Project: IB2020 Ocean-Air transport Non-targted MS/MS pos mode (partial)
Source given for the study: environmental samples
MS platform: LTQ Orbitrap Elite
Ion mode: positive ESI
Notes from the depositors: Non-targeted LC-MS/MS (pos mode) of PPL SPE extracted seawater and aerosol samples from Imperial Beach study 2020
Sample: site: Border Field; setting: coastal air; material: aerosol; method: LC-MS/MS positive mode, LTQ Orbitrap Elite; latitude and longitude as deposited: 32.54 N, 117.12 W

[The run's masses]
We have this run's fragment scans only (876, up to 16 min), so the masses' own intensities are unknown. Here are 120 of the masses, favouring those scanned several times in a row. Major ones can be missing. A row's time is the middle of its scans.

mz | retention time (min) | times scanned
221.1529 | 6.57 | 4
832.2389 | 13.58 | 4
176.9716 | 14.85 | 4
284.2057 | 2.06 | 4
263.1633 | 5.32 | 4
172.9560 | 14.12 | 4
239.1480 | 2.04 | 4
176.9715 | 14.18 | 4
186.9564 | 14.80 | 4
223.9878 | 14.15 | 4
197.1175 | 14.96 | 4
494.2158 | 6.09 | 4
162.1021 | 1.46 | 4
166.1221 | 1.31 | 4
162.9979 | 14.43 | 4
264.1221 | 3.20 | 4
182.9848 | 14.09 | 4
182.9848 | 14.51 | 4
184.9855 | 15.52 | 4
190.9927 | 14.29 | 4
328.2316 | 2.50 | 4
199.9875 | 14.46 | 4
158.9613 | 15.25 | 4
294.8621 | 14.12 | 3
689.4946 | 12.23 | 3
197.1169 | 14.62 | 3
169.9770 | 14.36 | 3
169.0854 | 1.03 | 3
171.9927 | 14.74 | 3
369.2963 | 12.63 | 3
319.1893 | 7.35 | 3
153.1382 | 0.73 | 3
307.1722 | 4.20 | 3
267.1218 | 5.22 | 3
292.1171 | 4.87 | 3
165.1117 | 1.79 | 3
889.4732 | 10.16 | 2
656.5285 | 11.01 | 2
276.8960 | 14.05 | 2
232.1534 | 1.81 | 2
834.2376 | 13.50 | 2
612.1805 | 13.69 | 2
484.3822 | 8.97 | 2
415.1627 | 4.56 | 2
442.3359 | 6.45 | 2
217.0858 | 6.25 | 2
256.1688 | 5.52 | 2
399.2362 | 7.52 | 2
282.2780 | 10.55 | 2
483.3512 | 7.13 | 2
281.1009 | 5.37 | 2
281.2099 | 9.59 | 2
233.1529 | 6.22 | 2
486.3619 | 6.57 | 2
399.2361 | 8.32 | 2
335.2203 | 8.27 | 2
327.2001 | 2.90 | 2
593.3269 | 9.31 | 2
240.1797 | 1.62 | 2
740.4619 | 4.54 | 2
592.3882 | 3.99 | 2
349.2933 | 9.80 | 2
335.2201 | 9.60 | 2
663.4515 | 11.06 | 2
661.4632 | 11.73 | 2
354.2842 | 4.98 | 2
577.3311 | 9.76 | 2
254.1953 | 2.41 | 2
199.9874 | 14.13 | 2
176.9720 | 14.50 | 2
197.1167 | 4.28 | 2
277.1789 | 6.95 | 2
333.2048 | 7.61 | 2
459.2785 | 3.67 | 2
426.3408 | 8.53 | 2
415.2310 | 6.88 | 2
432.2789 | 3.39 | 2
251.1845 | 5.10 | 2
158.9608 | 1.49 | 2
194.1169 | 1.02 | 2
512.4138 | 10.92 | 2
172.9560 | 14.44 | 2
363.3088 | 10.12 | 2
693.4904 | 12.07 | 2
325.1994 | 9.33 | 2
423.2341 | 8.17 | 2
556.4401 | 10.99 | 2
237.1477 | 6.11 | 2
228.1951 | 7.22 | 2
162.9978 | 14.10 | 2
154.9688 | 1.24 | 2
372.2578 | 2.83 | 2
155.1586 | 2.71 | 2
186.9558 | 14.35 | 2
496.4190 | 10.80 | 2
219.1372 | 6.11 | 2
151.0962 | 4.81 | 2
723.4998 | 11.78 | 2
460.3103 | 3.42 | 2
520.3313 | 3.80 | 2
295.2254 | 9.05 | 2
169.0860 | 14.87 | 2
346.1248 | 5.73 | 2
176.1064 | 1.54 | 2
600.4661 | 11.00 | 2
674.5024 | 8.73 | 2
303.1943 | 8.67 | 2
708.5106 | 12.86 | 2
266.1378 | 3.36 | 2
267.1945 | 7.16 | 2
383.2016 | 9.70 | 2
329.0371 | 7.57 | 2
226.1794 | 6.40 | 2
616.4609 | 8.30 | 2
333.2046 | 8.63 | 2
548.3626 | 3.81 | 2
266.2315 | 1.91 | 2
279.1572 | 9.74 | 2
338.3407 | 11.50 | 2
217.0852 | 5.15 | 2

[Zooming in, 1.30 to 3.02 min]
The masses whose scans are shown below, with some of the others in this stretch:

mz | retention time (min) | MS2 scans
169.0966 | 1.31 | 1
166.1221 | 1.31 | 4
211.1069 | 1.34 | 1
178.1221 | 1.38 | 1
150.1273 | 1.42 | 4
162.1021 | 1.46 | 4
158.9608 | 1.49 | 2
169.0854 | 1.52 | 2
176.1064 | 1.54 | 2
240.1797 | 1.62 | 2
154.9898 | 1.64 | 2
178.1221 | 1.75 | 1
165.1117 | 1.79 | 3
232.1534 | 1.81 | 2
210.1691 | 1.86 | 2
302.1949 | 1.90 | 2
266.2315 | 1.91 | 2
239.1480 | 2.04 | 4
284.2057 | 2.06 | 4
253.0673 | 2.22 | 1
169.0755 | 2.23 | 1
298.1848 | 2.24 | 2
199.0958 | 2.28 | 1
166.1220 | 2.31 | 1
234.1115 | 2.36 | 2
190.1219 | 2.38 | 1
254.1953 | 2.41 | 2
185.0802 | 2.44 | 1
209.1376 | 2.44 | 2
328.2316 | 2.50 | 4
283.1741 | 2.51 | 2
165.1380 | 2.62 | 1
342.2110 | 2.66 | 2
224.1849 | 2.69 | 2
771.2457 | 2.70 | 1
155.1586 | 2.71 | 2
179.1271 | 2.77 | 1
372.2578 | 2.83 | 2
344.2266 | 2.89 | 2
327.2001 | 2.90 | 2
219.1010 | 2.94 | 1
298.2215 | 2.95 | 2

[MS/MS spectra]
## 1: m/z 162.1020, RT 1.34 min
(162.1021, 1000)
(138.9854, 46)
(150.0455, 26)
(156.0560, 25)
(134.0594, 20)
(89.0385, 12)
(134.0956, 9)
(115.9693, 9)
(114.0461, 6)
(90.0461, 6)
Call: Small ions: 134.0956 C9H12N+, 89.0385 C7H5+.

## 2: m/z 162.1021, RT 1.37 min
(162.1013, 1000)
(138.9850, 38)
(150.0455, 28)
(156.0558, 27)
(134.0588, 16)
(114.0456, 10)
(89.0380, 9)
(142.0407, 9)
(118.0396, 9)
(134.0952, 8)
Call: Small ions: 118.0396 C6H4N3+, 89.0380 C7H5+.

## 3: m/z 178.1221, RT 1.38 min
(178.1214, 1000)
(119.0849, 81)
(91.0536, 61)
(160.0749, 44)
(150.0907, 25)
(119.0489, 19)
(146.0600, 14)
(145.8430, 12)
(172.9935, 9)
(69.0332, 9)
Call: Ion formula C11H16NO+; adduct and structure open. This scan alone may not settle the call. Confidence 0.97.
Peaks:
  69.0332 = C4H5O+
  91.0536 = C7H7+ (loss of C4H9NO)
  119.0489 = C8H7O+ (loss of C3H9N)
  119.0849 = C9H11+ (loss of C2H5NO)
  150.0907 = C9H12NO+ (loss of C2H4)
  178.1214 = C11H16NO+ (precursor)

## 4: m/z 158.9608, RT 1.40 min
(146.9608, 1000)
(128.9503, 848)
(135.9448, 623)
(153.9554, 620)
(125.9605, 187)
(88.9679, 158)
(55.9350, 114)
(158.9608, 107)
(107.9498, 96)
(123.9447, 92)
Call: Likely inorganic or metal-containing ion. Confidence 0.80.

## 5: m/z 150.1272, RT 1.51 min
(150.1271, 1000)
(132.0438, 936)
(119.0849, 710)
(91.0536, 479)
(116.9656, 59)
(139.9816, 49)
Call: Ion formula C10H16N+; adduct and structure open. Confidence 1.00. Likely class: Benzene and substituted derivatives.
Peaks:
  91.0536 = C7H7+ (loss of C3H9N)
  119.0849 = C9H11+ (loss of CH5N)
  150.1271 = C10H16N+ (precursor)

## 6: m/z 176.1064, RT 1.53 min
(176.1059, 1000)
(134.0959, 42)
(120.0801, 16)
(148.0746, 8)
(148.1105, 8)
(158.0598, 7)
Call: Ion formula C11H14NO+; adduct and structure open. Confidence 1.00.
Peaks:
  120.0801 = C8H10N+ (loss of C3H4O)
  134.0959 = C9H12N+ (loss of C2H2O)
  148.0746 = C9H10NO+ (loss of C2H4)
  148.1105 = C10H14N+ (loss of CO)
  176.1059 = C11H14NO+ (precursor)

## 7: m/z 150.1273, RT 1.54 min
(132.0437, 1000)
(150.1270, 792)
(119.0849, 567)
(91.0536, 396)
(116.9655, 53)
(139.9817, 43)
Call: Ion formula C10H16N+; adduct and structure open.

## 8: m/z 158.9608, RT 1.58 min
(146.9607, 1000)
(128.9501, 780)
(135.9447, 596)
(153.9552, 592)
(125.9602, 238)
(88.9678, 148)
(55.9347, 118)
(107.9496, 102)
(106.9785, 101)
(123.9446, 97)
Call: Likely inorganic or metal-containing ion. Confidence 0.80.

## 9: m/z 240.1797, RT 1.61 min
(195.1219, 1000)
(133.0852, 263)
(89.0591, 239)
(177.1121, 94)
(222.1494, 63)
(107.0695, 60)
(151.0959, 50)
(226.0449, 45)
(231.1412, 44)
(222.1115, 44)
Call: [M+NH4]+ of C10H22O5, probably 3,6,9,12-Tetraoxatetradecan-1-ol, CCOCCOCCOCCOCCO. Confidence 0.71.
Peaks:
  89.0591 = C4H9O2+
  107.0695 = C4H11O3+ (piece *OCCOCCO)
  151.0959 = C6H15O4+ (piece *OCCOCCOCCO)
  177.1121 = C8H17O4+
  195.1219 = C8H19O5+ (loss of C2H7N)
Possible structures for C10H22O5 [M+NH4]+ (probability):
  3,6,9,12-Tetraoxatetradecan-1-ol, CCOCCOCCOCCOCCO (71%)
  not listed (29%)

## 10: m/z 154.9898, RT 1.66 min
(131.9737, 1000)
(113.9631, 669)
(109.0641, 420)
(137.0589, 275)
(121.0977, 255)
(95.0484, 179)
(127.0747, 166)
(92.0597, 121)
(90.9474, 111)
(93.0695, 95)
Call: Probably not a sample metabolite as such: iron adduct ion, FeC4H7N2O+. Confidence 0.95.

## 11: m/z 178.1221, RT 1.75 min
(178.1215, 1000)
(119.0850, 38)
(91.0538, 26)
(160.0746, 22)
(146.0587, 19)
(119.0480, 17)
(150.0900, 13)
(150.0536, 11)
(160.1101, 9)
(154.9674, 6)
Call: Ion formula C11H16NO+; adduct and structure open. Confidence 0.91.
Peaks:
  91.0538 = C7H7+ (loss of C4H9NO)
  119.0480 = C8H7O+ (loss of C3H9N)
  119.0850 = C9H11+ (loss of C2H5NO)
  150.0900 = C9H12NO+ (loss of C2H4)
  178.1215 = C11H16NO+ (precursor)

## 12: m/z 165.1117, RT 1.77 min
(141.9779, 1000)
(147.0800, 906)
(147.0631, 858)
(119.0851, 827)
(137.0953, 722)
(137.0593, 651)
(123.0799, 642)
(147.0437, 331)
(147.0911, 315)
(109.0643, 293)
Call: Unassigned.

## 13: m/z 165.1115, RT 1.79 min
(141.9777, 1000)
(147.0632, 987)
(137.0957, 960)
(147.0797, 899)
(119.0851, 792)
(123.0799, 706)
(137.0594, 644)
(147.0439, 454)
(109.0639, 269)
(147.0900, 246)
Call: Ion formula C7H17O4+; adduct and structure open. This scan alone may not settle the call.

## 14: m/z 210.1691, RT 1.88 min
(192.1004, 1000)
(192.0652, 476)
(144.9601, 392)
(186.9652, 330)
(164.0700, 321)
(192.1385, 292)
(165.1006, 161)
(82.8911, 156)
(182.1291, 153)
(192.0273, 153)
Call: Best ion formula, uncertain: C9H24NO4+. Another ion of the same compound would help confirm this.

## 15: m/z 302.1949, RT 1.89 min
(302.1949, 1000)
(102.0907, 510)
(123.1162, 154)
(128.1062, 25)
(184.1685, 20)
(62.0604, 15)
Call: Ion C15H28NO5+, likely [M+H]+ of C15H27NO5; structure open. Confidence 0.97.
Peaks:
  102.0907 = C5H12NO+
  123.1162 = C9H15+
  128.1062 = C7H14NO+
  302.1949 = C15H28NO5+ (precursor)
Possible structures for C15H27NO5 [M+H]+ (probability):
  CC1(C)CC(OC(=O)CCC(=O)O)CC(C)(C)N1CCO (62%)
  CC1(C)CC(O)CC(C)(C)N1CCOC(=O)CCC(=O)O (5%)
  CCON1C(C)(C)CC(OC(=O)CCC(=O)O)CC1(C)C (4%)
  CC(O)N1C(C)(C)CC(OC(=O)CCC(=O)O)CC1(C)C (3%)
  not listed (26%)

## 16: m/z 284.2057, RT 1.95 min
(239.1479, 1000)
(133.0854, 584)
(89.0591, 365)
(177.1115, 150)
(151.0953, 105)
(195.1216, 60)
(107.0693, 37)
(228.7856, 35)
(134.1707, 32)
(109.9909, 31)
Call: [M+NH4]+ of C12H26O6; best candidate, uncertain: 3,6,9,12,15-Pentaoxaheptadecan-1-ol, CCOCCOCCOCCOCCOCCO. Confidence 0.54. Likely class: Organooxygen compounds.
Peaks:
  89.0591 = C4H9O2+
  133.0854 = C6H13O3+
  151.0953 = C6H15O4+
  195.1216 = C8H19O5+ (loss of C4H11NO)
  239.1479 = C10H23O6+ (loss of C2H7N)
Possible structures for C12H26O6 [M+NH4]+ (probability):
  3,6,9,12,15-Pentaoxaheptadecan-1-ol, CCOCCOCCOCCOCCOCCO (54%)
  not listed (46%)

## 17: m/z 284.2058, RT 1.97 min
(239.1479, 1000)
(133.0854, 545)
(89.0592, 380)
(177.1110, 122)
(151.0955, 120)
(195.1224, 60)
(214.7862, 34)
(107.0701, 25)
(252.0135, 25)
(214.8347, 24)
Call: [M+NH4]+ of C12H26O6; best candidate, uncertain: 3,6,9,12,15-Pentaoxaheptadecan-1-ol, CCOCCOCCOCCOCCOCCO. Confidence 0.54.
Peaks:
  89.0592 = C4H9O2+
  133.0854 = C6H13O3+
  151.0955 = C6H15O4+
  195.1224 = C8H19O5+ (loss of C4H11NO)
  239.1479 = C10H23O6+ (loss of C2H7N)
Possible structures for C12H26O6 [M+NH4]+ (probability):
  3,6,9,12,15-Pentaoxaheptadecan-1-ol, CCOCCOCCOCCOCCOCCO (54%)
  not listed (46%)

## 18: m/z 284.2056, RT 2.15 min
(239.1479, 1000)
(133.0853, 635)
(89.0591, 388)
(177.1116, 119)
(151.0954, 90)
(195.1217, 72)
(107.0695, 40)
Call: [M+NH4]+ of C12H26O6; best candidate, uncertain: 3,6,9,12,15-Pentaoxaheptadecan-1-ol, CCOCCOCCOCCOCCOCCO. Confidence 0.54. Likely class: Organooxygen compounds.
Peaks:
  89.0591 = C4H9O2+
  133.0853 = C6H13O3+
  151.0954 = C6H15O4+
  195.1217 = C8H19O5+ (loss of C4H11NO)
  239.1479 = C10H23O6+ (loss of C2H7N)
Possible structures for C12H26O6 [M+NH4]+ (probability):
  3,6,9,12,15-Pentaoxaheptadecan-1-ol, CCOCCOCCOCCOCCOCCO (54%)
  not listed (46%)

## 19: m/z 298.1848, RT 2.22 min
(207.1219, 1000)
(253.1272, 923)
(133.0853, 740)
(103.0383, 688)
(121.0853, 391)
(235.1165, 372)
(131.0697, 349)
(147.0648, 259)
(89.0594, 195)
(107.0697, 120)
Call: Ion C12H28NO7+, likely [M+NH4]+ of C12H24O7; structure open. Confidence 0.97. Likely class: Carboxylic acids and derivatives.
Peaks:
  89.0594 = C4H9O2+
  103.0383 = C4H7O3+
  107.0697 = C4H11O3+
  121.0853 = C5H13O3+
  131.0697 = C6H11O3+
  133.0853 = C6H13O3+
  147.0648 = C6H11O4+
  207.1219 = C9H19O5+ (loss of C3H9NO2)
  235.1165 = C10H19O6+
  253.1272 = C10H21O7+ (loss of C2H7N)
Possible structures for C12H24O7 [M+NH4]+ (probability):
  CCOC(=O)COCCOCCOCCOCCO (48%)
  not listed (52%)

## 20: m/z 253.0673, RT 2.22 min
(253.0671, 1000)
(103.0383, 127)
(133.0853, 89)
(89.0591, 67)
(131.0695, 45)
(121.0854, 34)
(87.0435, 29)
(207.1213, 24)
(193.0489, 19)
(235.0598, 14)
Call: Ion C10H14NaO6+, likely [M+Na]+ of C10H14O6; structure open. Confidence 0.83.
Peaks:
  87.0435 = C4H7O2+
  89.0591 = C4H9O2+
  103.0383 = C4H7O3+
  131.0695 = C6H11O3+
  133.0853 = C6H13O3+
  193.0489 = C10H9O4+
  253.0671 = C10H14NaO6+ (precursor)

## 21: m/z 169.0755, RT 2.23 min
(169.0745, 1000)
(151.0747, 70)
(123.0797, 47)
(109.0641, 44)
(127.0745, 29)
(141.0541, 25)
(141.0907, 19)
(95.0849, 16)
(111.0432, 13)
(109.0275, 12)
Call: Small ions: 95.0849 C7H11+.

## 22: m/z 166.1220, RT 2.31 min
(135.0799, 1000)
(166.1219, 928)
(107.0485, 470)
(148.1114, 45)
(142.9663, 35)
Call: Ion formula C10H16NO+; adduct and structure open. Confidence 1.00. Likely class: Benzene and substituted derivatives.
Peaks:
  107.0485 = C7H7O+ (loss of C3H9N)
  135.0799 = C9H11O+ (loss of CH5N)
  148.1114 = C10H14N+ (loss of H2O)
  166.1219 = C10H16NO+ (precursor)

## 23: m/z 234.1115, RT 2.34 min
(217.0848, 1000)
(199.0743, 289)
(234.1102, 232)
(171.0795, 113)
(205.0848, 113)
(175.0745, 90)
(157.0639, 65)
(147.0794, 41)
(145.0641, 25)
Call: Ion formula C13H16NO3+; adduct and structure open. Confidence 1.00.
Peaks:
  147.0794 = C10H11O+ (loss of C3H5NO2)
  157.0639 = C11H9O+ (loss of C2H7NO2)
  171.0795 = C12H11O+ (loss of CH5NO2)
  175.0745 = C11H11O2+ (loss of C2H5NO)
  199.0743 = C13H11O2+ (loss of H2O + NH3)
  205.0848 = C12H13O3+ (loss of CH3N)
  217.0848 = C13H13O3+ (loss of NH3)
  234.1102 = C13H16NO3+ (precursor)

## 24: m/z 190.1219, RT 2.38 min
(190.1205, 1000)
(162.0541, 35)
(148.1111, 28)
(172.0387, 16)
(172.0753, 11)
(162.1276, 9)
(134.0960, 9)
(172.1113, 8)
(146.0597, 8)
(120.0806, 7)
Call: Ion formula C12H16NO+; adduct and structure open. Confidence 0.92.
Peaks:
  120.0806 = C8H10N+ (loss of C4H6O)
  134.0960 = C9H12N+ (loss of C3H4O)
  146.0597 = C9H8NO+ (loss of C3H8)
  148.1111 = C10H14N+ (loss of C2H2O)
  162.1276 = C11H16N+ (loss of CO)
  172.1113 = C12H14N+ (loss of H2O)
  190.1205 = C12H16NO+ (precursor)

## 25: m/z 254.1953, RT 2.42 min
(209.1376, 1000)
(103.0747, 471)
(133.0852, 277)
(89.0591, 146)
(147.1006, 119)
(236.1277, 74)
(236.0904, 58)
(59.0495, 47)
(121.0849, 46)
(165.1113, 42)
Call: Ion C11H28NO5+, likely [M+NH4]+ of C11H24O5; structure open. Confidence 0.76. Likely class: Organooxygen compounds.
Peaks:
  59.0495 = C3H7O+
  89.0591 = C4H9O2+
  103.0747 = C5H11O2+
  121.0849 = C5H13O3+
  133.0852 = C6H13O3+
  165.1113 = C7H17O4+ (loss of C4H11NO)
  209.1376 = C9H21O5+ (loss of C2H7N)
Possible structures for C11H24O5 [M+NH4]+ (probability):
  1-[2-[2-(2-ethoxyethoxy)ethoxy]ethoxy]-2-methoxyethane, CCOCCOCCOCCOCCOC (21%)
  not listed (79%)

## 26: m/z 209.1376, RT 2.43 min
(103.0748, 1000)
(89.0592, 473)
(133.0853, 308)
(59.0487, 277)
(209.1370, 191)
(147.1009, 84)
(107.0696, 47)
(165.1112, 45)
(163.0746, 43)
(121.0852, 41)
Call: Ion formula C9H21O5+; adduct and structure open. Confidence 1.00. Likely class: Organooxygen compounds.
Peaks:
  59.0487 = C3H7O+
  89.0592 = C4H9O2+
  103.0748 = C5H11O2+
  107.0696 = C4H11O3+
  121.0852 = C5H13O3+ (loss of C4H8O2)
  133.0853 = C6H13O3+ (loss of C3H8O2)
  147.1009 = C7H15O3+ (loss of C2H6O2)
  165.1112 = C7H17O4+ (loss of C2H4O)
  209.1370 = C9H21O5+ (precursor)

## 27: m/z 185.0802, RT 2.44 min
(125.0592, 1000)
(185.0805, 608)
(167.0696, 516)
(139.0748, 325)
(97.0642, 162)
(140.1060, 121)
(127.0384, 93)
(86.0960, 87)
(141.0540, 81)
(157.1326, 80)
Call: Ion C9H13O4+, likely [M+H]+ of C9H12O4; structure open. Confidence 0.79.
Peaks:
  97.0642 = C6H9O+ (loss of C3H4O3)
  125.0592 = C7H9O2+ (loss of C2H4O2)
  127.0384 = C6H7O3+ (loss of C3H6O)
  139.0748 = C8H11O2+ (loss of CH2O2)
  141.0540 = C7H9O3+ (loss of C2H4O)
  167.0696 = C9H11O3+ (loss of H2O)
  185.0805 = C9H13O4+ (precursor)

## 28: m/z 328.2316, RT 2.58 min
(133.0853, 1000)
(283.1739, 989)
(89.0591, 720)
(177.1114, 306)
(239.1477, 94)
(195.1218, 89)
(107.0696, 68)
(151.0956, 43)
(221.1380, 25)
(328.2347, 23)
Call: Ion C14H34NO7+, likely [M+NH4]+ of C14H30O7; structure open. Confidence 0.90. Likely class: Organooxygen compounds.
Peaks:
  89.0591 = C4H9O2+
  107.0696 = C4H11O3+
  133.0853 = C6H13O3+
  151.0956 = C6H15O4+
  177.1114 = C8H17O4+
  195.1218 = C8H19O5+
  239.1477 = C10H23O6+ (loss of C4H11NO)
  283.1739 = C12H27O7+ (loss of C2H7N)
  328.2347 = C14H34NO7+ (precursor)
Possible structures for C14H30O7 [M+NH4]+ (probability):
  CCOCCOCCOCCOCCOCCOCCO (61%)
  not listed (39%)

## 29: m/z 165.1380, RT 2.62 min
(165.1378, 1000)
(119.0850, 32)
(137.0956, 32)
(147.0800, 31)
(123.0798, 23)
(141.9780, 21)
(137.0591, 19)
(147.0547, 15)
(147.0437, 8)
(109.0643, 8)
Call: Small ions: 119.0850 C9H11+.

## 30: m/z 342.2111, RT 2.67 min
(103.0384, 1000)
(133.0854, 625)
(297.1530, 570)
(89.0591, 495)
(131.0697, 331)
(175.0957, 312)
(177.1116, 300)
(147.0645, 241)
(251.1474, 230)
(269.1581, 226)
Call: [M+NH4]+ of C14H28O8; a weak lead is CCOC(=O)COCCOCCOCCOCCOCCO or something close to it. Confidence 0.51.
Peaks:
  89.0591 = C4H9O2+
  103.0384 = C4H7O3+
  131.0697 = C6H11O3+
  133.0854 = C6H13O3+
  147.0645 = C6H11O4+
  175.0957 = C8H15O4+
  177.1116 = C8H17O4+
  251.1474 = C11H23O6+ (loss of C3H9NO2)
  269.1581 = C11H25O7+ (loss of C3H7NO)
  297.1530 = C12H25O8+ (loss of C2H7N)
Possible structures for C14H28O8 [M+NH4]+ (probability):
  CCOC(=O)COCCOCCOCCOCCOCCO (42%)
  not listed (58%)

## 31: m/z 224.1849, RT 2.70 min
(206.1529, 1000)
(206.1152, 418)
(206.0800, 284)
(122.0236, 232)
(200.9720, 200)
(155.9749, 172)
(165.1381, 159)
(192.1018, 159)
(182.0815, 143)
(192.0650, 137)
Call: Small ions: 165.1381 C10H17N2+.

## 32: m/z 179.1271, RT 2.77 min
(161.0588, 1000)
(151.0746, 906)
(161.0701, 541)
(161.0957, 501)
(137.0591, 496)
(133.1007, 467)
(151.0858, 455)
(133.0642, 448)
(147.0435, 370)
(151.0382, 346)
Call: Unassigned.

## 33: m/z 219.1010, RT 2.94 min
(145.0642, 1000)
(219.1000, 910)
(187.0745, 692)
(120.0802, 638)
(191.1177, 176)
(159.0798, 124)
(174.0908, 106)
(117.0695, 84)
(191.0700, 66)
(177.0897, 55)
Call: Precursor loses CH4O to 187.0745, C2H4O2 to 159.0798. Small ions: 117.0695 C9H9+.

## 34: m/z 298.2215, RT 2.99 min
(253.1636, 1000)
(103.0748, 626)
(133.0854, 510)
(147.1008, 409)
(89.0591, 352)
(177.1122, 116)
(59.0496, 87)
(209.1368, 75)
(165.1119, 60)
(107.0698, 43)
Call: Best ion formula, uncertain: C13H32NO6+. Confidence 0.57.
Peaks:
  59.0496 = C3H7O+
  89.0591 = C4H9O2+
  103.0748 = C5H11O2+
  107.0698 = C4H11O3+
  133.0854 = C6H13O3+
  147.1008 = C7H15O3+
  165.1119 = C7H17O4+
  209.1368 = C9H21O5+ (loss of C4H11NO)
  253.1636 = C11H25O6+ (loss of C2H7N)

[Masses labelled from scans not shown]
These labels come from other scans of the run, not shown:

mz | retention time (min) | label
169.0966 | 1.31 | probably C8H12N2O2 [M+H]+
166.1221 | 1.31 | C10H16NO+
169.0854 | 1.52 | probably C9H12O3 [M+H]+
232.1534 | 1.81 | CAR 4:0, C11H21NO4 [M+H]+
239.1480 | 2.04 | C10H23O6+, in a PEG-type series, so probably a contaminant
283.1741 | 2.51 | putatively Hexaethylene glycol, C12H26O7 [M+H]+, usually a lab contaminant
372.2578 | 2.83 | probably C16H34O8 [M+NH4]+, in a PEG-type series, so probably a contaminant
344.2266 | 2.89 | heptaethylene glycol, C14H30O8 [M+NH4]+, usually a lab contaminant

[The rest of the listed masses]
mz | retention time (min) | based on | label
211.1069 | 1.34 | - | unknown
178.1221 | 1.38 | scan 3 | probably C11H16NO+
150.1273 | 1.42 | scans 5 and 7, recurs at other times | C10H16N+ (perhaps background, or a peak's tail)
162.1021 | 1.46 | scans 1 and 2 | unknown
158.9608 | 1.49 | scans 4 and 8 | probably an inorganic or metal-containing ion
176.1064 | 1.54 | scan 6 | C11H14NO+
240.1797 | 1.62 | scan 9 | likely 3,6,9,12-Tetraoxatetradecan-1-ol, C10H22O5 [M+NH4]+, usually a lab contaminant
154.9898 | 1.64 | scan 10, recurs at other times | probably an iron adduct ion (perhaps background, or a peak's tail)
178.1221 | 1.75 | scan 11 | C11H16NO+
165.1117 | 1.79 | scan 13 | probably C7H17O4+
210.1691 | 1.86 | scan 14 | tentatively C9H24NO4+
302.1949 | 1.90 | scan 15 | probably C15H27NO5 [M+H]+
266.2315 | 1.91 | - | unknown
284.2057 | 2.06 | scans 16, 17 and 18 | tentatively 3,6,9,12,15-Pentaoxaheptadecan-1-ol, C12H26O6 [M+NH4]+, usually a lab contaminant
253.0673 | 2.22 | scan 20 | probably C10H14O6 [M+Na]+
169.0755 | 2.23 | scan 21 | unknown
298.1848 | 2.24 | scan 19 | probably C12H24O7 [M+NH4]+
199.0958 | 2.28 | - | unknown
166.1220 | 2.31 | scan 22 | C10H16NO+
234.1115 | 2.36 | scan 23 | C13H16NO3+
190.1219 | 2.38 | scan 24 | C12H16NO+
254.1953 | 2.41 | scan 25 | probably C11H24O5 [M+NH4]+
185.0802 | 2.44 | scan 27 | probably C9H12O4 [M+H]+
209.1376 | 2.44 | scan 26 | C9H21O5+
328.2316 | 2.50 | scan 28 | probably C14H30O7 [M+NH4]+, in a PEG-type series, so probably a contaminant
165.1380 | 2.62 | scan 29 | unknown
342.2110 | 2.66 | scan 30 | tentatively CCOC(=O)COCCOCCOCCOCCOCCO or an isomer, C14H28O8 [M+NH4]+, usually a lab contaminant
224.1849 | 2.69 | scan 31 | unknown
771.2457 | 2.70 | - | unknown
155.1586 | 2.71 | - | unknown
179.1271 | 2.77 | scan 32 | unknown
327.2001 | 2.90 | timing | probably [M+H]+ of the molecule that gives 344.2266 (heptaethylene glycol), usually a lab contaminant
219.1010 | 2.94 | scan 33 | unknown
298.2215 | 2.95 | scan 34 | tentatively C13H32NO6+

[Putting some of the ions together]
- At 2.89 min, 2 masses probably come from one molecule, heptaethylene glycol (C14H30O8), usually a lab contaminant: 344.2266 [M+NH4]+ and 327.2001 [M+H]+.